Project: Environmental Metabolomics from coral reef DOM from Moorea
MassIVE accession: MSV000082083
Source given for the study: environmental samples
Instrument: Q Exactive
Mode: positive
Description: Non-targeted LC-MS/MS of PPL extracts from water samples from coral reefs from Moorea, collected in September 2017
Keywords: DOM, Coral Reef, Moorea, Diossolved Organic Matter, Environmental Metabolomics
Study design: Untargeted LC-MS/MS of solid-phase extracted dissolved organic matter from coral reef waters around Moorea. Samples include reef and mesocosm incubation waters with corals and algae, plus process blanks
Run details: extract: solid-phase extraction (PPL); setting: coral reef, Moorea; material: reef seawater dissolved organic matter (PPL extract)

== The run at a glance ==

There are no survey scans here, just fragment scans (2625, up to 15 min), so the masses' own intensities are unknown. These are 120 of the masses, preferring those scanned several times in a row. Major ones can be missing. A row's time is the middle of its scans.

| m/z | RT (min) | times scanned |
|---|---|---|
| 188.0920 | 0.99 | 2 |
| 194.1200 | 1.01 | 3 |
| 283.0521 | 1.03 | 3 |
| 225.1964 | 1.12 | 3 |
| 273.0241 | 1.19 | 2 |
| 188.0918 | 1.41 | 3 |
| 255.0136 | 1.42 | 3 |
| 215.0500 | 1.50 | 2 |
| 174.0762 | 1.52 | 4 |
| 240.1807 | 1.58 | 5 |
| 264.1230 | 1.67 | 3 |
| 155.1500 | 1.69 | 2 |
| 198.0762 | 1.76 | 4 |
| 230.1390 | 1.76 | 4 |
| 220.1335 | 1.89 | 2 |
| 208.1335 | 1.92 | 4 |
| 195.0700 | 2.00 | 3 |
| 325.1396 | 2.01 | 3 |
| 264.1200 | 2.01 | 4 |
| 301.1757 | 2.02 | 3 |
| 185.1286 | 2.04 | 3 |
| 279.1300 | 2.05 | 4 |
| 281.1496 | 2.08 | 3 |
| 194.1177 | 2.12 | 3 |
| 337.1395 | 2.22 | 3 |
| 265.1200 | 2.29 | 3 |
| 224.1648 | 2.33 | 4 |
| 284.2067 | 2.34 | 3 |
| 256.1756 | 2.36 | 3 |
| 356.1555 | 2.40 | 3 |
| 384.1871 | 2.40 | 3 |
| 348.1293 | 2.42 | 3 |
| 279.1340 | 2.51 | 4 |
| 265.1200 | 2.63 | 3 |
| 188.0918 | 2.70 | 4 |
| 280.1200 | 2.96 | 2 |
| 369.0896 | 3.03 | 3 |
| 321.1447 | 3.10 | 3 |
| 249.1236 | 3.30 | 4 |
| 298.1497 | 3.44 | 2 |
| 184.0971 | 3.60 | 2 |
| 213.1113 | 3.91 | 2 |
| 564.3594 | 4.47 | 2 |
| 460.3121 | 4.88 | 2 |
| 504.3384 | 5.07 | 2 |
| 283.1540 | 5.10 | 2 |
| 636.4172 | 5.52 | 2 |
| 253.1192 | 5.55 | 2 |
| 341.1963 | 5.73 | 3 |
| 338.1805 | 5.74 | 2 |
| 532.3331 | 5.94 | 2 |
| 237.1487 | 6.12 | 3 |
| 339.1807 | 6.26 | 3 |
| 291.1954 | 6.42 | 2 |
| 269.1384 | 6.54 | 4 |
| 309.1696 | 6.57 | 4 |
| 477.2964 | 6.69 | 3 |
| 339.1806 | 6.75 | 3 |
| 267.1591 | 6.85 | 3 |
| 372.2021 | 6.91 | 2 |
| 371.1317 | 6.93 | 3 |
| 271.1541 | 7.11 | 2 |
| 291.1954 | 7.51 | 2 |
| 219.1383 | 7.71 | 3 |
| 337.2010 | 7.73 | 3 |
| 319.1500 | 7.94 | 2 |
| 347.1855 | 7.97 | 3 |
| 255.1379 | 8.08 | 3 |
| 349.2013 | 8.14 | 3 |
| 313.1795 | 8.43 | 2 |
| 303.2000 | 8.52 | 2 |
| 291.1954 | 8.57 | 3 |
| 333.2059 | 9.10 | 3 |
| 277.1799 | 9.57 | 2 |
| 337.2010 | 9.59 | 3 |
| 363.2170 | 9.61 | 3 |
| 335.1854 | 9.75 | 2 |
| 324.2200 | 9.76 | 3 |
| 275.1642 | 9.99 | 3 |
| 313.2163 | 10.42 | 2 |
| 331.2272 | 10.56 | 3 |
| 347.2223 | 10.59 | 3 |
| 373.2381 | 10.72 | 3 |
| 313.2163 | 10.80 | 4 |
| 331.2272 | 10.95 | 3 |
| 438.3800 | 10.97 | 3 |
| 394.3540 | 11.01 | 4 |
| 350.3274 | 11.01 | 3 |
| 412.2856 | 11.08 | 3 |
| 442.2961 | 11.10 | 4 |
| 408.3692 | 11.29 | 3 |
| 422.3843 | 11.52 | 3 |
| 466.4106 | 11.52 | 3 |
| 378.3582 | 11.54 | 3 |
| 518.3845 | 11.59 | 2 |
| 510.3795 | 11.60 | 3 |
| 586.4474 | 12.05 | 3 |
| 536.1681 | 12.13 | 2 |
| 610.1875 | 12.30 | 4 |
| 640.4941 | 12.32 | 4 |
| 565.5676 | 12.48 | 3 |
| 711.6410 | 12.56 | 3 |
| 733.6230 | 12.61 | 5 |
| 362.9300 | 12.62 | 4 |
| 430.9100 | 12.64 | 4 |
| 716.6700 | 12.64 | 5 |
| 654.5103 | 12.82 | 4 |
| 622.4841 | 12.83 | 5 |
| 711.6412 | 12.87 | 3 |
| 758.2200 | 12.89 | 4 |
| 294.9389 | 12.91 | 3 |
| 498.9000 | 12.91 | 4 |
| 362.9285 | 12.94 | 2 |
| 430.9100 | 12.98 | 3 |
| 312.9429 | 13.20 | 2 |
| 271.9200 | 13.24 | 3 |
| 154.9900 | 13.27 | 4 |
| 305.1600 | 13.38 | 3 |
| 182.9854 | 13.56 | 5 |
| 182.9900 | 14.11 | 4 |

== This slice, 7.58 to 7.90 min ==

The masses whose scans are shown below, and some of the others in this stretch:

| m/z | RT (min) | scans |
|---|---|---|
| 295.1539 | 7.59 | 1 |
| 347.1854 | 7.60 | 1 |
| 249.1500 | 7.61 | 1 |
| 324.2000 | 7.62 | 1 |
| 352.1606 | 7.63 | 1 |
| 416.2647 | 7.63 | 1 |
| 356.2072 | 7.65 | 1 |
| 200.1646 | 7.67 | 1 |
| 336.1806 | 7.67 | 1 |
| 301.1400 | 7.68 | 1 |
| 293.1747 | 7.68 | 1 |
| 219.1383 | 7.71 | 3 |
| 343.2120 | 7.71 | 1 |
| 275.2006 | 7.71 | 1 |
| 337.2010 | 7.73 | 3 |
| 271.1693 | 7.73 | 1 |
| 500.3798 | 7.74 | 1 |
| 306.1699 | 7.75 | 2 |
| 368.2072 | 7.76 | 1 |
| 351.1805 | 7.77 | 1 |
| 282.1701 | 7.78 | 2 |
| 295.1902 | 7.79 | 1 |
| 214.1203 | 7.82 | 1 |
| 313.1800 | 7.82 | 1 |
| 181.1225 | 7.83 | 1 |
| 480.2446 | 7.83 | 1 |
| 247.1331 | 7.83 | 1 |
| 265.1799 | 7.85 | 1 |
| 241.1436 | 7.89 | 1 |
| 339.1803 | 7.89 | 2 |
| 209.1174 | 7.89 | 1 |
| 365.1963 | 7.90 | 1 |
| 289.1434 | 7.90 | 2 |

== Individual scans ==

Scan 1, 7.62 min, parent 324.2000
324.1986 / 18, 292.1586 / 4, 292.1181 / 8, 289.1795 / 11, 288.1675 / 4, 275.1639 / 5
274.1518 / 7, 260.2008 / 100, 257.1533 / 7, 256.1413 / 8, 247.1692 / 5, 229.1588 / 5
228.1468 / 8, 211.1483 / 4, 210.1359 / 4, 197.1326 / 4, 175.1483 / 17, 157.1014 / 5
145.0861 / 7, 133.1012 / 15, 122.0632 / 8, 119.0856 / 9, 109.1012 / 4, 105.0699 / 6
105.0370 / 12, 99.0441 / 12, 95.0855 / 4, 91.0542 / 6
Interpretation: Fragments: 260.2008 C17H26NO+, 175.1483 C13H19+, 133.1012 C10H13+, 99.0441 C5H7O2+. The ion is C18H30NO2S+. Estimated probability 0.97.

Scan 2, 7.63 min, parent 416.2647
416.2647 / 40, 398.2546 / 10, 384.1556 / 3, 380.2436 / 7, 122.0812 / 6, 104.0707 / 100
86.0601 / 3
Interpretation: Assigned ions: 398.2546 C21H36NO6+, 380.2436 C21H34NO5+, 122.0812 C4H12NO3+, 104.0707 C4H10NO2+. Best ion formula, uncertain: C21H38NO7+. Estimated probability 0.63.

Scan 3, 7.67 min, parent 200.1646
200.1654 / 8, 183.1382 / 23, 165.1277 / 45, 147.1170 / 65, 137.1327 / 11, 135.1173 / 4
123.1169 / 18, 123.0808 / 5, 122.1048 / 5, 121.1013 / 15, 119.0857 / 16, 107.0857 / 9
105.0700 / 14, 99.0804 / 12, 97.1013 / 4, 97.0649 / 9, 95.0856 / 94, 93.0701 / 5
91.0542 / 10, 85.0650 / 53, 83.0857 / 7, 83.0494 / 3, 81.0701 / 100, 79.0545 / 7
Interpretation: Peaks explained: 147.1170 C11H15+, 95.0856 C7H11+, 81.0701 C6H9+. The ion is C11H22NO2+. Estimated probability 0.96.

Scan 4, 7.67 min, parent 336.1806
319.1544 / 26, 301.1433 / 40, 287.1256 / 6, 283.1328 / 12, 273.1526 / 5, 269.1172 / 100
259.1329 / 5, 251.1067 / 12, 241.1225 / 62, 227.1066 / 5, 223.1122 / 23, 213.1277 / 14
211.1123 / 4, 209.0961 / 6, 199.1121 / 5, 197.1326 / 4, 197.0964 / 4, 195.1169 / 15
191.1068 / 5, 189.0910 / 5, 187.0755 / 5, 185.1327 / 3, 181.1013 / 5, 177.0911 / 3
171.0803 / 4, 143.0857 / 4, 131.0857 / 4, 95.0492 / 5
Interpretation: Fragment formulas: 319.1544 C18H23O5+, 301.1433 C18H21O4+, 269.1172 C17H17O3+, 241.1225 C16H17O2+. Likely formula C18H22O5 ([M+NH4]+, ion C18H26NO5+). Estimated probability 1.00.

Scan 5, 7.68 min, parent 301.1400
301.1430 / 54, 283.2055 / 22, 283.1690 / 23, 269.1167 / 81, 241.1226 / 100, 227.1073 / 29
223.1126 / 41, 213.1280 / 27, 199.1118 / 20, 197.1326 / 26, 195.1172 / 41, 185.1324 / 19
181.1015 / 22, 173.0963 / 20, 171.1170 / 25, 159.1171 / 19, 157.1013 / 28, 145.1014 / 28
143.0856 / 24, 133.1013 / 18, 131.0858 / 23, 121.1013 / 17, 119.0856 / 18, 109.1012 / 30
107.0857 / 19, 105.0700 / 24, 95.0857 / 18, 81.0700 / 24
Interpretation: Likely formula C16H22O4 ([M+Na]+, ion C16H22NaO4+). Another ion of the same compound would help confirm this. Estimated probability 0.74.

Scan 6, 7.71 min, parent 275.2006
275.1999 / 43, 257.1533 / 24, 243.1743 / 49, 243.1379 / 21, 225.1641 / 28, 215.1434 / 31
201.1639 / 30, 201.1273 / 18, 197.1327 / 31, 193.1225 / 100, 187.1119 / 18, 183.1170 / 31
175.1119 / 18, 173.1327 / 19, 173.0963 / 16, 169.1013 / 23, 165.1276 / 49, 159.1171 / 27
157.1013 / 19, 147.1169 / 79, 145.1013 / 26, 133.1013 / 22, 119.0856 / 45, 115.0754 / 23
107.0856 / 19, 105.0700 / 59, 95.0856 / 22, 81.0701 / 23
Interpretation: Assigned product ions: 193.1225 C12H17O2+, 147.1169 C11H15+. The ion is C18H27O2+. Estimated probability 1.00.

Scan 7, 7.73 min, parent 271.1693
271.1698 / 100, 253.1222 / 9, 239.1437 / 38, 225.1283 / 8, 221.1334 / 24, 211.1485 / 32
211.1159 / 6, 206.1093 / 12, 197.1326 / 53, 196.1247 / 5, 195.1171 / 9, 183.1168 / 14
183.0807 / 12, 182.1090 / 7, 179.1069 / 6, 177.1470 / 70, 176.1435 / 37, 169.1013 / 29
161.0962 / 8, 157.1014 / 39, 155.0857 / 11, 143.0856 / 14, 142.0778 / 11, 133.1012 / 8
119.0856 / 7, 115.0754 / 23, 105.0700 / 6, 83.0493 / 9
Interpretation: Losses from the precursor: CH4O to 239.1437, C2H6O to 225.1283, C2H4O2 to 211.1485. Fragments: 239.1437 C17H19O+, 197.1326 C15H17+, 157.1014 C12H13+. The ion is C18H23O2+. Estimated probability 1.00.

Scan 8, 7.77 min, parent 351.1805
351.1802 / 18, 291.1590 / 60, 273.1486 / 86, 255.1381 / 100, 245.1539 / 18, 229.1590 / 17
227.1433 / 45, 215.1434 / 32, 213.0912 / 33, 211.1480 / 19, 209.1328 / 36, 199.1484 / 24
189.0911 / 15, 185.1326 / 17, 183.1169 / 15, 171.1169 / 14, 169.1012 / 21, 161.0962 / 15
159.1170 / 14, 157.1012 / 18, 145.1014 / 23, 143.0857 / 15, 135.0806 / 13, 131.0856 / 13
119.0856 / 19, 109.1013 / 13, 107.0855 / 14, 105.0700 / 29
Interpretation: Assigned ions: 273.1486 C17H21O3+, 255.1381 C17H19O2+. Likely formula C19H26O6 ([M+H]+, ion C19H27O6+). Estimated probability 0.89.

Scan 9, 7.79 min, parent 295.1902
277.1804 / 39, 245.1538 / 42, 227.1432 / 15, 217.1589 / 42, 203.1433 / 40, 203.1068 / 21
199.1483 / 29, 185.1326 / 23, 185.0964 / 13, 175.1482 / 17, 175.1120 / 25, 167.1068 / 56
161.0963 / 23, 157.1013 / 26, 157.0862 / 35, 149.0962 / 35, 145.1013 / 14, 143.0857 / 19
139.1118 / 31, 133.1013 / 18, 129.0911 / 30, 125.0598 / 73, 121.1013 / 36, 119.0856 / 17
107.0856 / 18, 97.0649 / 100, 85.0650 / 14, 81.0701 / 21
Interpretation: Fragment formulas: 167.1068 C10H15O2+, 125.0598 C7H9O2+, 97.0649 C6H9O+. The ion is C17H27O4+. Estimated probability 1.00.

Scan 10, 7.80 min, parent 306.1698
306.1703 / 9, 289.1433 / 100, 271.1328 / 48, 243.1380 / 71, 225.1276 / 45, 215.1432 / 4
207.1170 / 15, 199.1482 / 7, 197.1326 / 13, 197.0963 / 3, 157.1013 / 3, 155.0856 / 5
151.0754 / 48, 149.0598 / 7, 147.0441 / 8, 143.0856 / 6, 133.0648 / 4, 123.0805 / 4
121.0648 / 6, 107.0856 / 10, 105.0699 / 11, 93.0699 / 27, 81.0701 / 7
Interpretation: Likely formula C17H20O4 ([M+NH4]+, ion C17H24NO4+). Estimated probability 0.99.

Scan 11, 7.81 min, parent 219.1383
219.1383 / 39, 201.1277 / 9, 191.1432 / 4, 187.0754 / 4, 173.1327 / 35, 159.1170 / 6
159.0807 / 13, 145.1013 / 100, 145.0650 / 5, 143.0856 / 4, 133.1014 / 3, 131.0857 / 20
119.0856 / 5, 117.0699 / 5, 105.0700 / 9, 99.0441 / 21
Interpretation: Fragments: 201.1277 C14H17O+, 173.1327 C13H17+, 159.1170 C12H15+, 159.0807 C11H11O+, 105.0700 C8H9+, 99.0441 C5H7O2+. The ion is C14H19O2+. Estimated probability 1.00.

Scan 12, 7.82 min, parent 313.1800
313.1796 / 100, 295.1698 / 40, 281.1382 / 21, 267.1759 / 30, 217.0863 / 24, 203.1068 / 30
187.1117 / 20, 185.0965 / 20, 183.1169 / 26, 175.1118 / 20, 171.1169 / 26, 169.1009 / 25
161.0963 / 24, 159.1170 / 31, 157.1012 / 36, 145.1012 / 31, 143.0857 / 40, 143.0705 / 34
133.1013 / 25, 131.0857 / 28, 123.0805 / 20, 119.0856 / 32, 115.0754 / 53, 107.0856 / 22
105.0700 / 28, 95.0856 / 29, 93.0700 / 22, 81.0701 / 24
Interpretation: Assigned ions: 295.1698 C20H23O2+, 157.1012 C12H13+, 143.0857 C11H11+, 143.0705 C7H11O3+, 119.0856 C9H11+, 115.0754 C6H11O2+. Best ion formula, uncertain: C20H25O3+. Estimated probability 0.52.

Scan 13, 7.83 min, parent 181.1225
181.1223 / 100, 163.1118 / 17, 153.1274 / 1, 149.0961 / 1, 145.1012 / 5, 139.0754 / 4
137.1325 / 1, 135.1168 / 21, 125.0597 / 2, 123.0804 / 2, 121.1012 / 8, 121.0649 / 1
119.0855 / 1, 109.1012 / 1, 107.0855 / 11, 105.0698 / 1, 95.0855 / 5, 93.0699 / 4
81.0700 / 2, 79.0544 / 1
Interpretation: Assigned product ions: 163.1118 C11H15O+, 135.1168 C10H15+, 121.1012 C9H13+, 107.0855 C8H11+, 95.0855 C7H11+, 93.0699 C7H9+. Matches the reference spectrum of Dihydroactinidiolide. Formula C11H16O2, ion [M+H]+, structure CC1(C)CCCC2(C)OC(=O)C=C12.

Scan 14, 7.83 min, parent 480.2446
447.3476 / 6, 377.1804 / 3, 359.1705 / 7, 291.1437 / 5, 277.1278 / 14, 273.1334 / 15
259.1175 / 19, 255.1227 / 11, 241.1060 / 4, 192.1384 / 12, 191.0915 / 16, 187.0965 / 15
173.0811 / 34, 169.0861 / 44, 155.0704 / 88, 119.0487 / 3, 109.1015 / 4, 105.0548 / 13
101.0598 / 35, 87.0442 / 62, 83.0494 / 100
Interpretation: Fragments: 173.0811 C8H13O4+, 169.0861 C9H13O3+, 155.0704 C8H11O3+, 101.0598 C5H9O2+, 87.0442 C4H7O2+, 83.0494 C5H7O+. Likely formula C21H34O11 ([M+NH4]+, ion C21H38NO11+). Estimated probability 1.00.

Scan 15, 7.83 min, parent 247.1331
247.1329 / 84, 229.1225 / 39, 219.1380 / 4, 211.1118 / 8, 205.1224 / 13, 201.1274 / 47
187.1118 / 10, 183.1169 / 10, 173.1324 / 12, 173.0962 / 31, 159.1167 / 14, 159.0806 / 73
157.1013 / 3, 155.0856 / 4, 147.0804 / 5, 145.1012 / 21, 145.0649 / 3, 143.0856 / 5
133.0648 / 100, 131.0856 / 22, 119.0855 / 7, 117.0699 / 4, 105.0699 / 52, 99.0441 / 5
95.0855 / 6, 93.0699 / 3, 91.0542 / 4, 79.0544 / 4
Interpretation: Assigned product ions: 159.0806 C11H11O+, 133.0648 C9H9O+. The ion is C15H19O3+. Estimated probability 1.00.

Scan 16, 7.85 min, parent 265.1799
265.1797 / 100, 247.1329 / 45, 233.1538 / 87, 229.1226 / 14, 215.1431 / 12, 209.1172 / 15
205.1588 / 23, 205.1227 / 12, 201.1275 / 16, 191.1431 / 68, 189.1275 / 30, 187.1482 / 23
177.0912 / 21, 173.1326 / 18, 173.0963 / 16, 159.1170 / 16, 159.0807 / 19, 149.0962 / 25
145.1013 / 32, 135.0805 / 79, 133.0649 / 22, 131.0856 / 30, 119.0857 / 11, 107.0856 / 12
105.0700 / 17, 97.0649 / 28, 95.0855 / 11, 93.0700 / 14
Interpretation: Assigned ions: 233.1538 C15H21O2+, 191.1431 C13H19O+, 135.0805 C9H11O+. Likely formula C16H24O3 ([M+H]+, ion C16H25O3+). Estimated probability 0.74.

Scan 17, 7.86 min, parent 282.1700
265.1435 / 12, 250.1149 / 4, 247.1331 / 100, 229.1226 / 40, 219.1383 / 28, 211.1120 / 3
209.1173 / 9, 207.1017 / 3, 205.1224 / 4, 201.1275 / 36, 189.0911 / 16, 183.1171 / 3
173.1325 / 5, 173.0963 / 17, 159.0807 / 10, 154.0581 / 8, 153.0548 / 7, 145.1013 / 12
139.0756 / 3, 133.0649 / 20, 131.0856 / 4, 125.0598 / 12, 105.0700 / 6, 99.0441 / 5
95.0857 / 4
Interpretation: Fragments: 247.1331 C15H19O3+, 229.1226 C15H17O2+, 201.1275 C14H17O+. Likely formula C15H20O4 ([M+NH4]+, ion C15H24NO4+). Estimated probability 0.99.

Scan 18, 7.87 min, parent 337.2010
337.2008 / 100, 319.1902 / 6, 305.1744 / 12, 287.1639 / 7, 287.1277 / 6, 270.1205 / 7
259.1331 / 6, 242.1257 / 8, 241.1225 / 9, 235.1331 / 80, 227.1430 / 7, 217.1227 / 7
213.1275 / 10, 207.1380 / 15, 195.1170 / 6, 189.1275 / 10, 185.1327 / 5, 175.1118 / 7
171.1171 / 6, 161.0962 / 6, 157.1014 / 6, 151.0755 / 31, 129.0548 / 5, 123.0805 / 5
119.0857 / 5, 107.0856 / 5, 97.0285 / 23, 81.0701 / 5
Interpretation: Assigned product ions: 305.1744 C18H25O4+, 235.1331 C14H19O3+, 207.1380 C13H19O2+, 189.1275 C13H17O+, 151.0755 C9H11O2+, 97.0285 C5H5O2+. The ion is C19H29O5+. Estimated probability 0.99.

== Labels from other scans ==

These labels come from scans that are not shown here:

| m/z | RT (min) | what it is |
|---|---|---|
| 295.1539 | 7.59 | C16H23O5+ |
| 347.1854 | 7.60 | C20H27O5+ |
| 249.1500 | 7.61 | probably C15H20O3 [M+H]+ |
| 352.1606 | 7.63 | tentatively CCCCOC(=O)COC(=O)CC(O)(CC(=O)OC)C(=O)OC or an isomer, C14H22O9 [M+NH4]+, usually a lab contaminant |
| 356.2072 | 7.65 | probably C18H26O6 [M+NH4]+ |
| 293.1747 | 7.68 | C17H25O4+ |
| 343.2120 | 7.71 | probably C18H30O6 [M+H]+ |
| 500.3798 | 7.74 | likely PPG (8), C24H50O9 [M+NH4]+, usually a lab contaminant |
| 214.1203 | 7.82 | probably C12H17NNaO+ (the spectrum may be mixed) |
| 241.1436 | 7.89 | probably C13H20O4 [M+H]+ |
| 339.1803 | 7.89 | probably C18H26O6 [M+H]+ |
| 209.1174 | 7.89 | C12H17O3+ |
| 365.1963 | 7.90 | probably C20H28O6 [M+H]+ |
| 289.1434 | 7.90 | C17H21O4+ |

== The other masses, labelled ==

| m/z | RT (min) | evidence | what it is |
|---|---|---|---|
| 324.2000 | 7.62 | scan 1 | C18H30NO2S+ |
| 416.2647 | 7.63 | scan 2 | tentatively C21H38NO7+ |
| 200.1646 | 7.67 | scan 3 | C11H22NO2+ |
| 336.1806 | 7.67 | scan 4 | probably C18H22O5 [M+NH4]+ |
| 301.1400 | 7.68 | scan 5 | probably C16H22O4 [M+Na]+ |
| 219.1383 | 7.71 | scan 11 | C14H19O2+ |
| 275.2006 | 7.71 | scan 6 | C18H27O2+ |
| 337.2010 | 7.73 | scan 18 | C19H29O5+ |
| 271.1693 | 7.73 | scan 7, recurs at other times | C18H23O2+ (perhaps background, or a peak's tail) |
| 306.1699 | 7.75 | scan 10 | probably C17H20O4 [M+NH4]+ |
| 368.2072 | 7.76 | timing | probably [M+NH4]+ of the molecule that gives 351.1805 (C19H26O6) |
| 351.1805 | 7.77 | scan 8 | probably C19H26O6 [M+H]+ |
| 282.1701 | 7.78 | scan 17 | probably C15H20O4 [M+NH4]+ |
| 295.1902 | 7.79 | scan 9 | C17H27O4+ |
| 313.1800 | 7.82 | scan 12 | tentatively C20H25O3+ |
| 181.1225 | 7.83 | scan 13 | putatively Dihydroactinidiolide, C11H16O2 [M+H]+ |
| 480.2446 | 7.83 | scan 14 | probably C21H34O11 [M+NH4]+ |
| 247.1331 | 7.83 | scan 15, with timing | probably [M+H-H2O]+ of the molecule that gives 282.1701 (C15H20O4) |
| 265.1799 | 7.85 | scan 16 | probably C16H24O3 [M+H]+ |

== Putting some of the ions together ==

- At 7.77 min, 2 masses probably come from one molecule, C19H26O6: 351.1805 [M+H]+ and 368.2072 [M+NH4]+.
- At 7.78 min, 2 masses probably come from one molecule, C15H20O4: 282.1701 [M+NH4]+ and 247.1331 [M+H-H2O]+.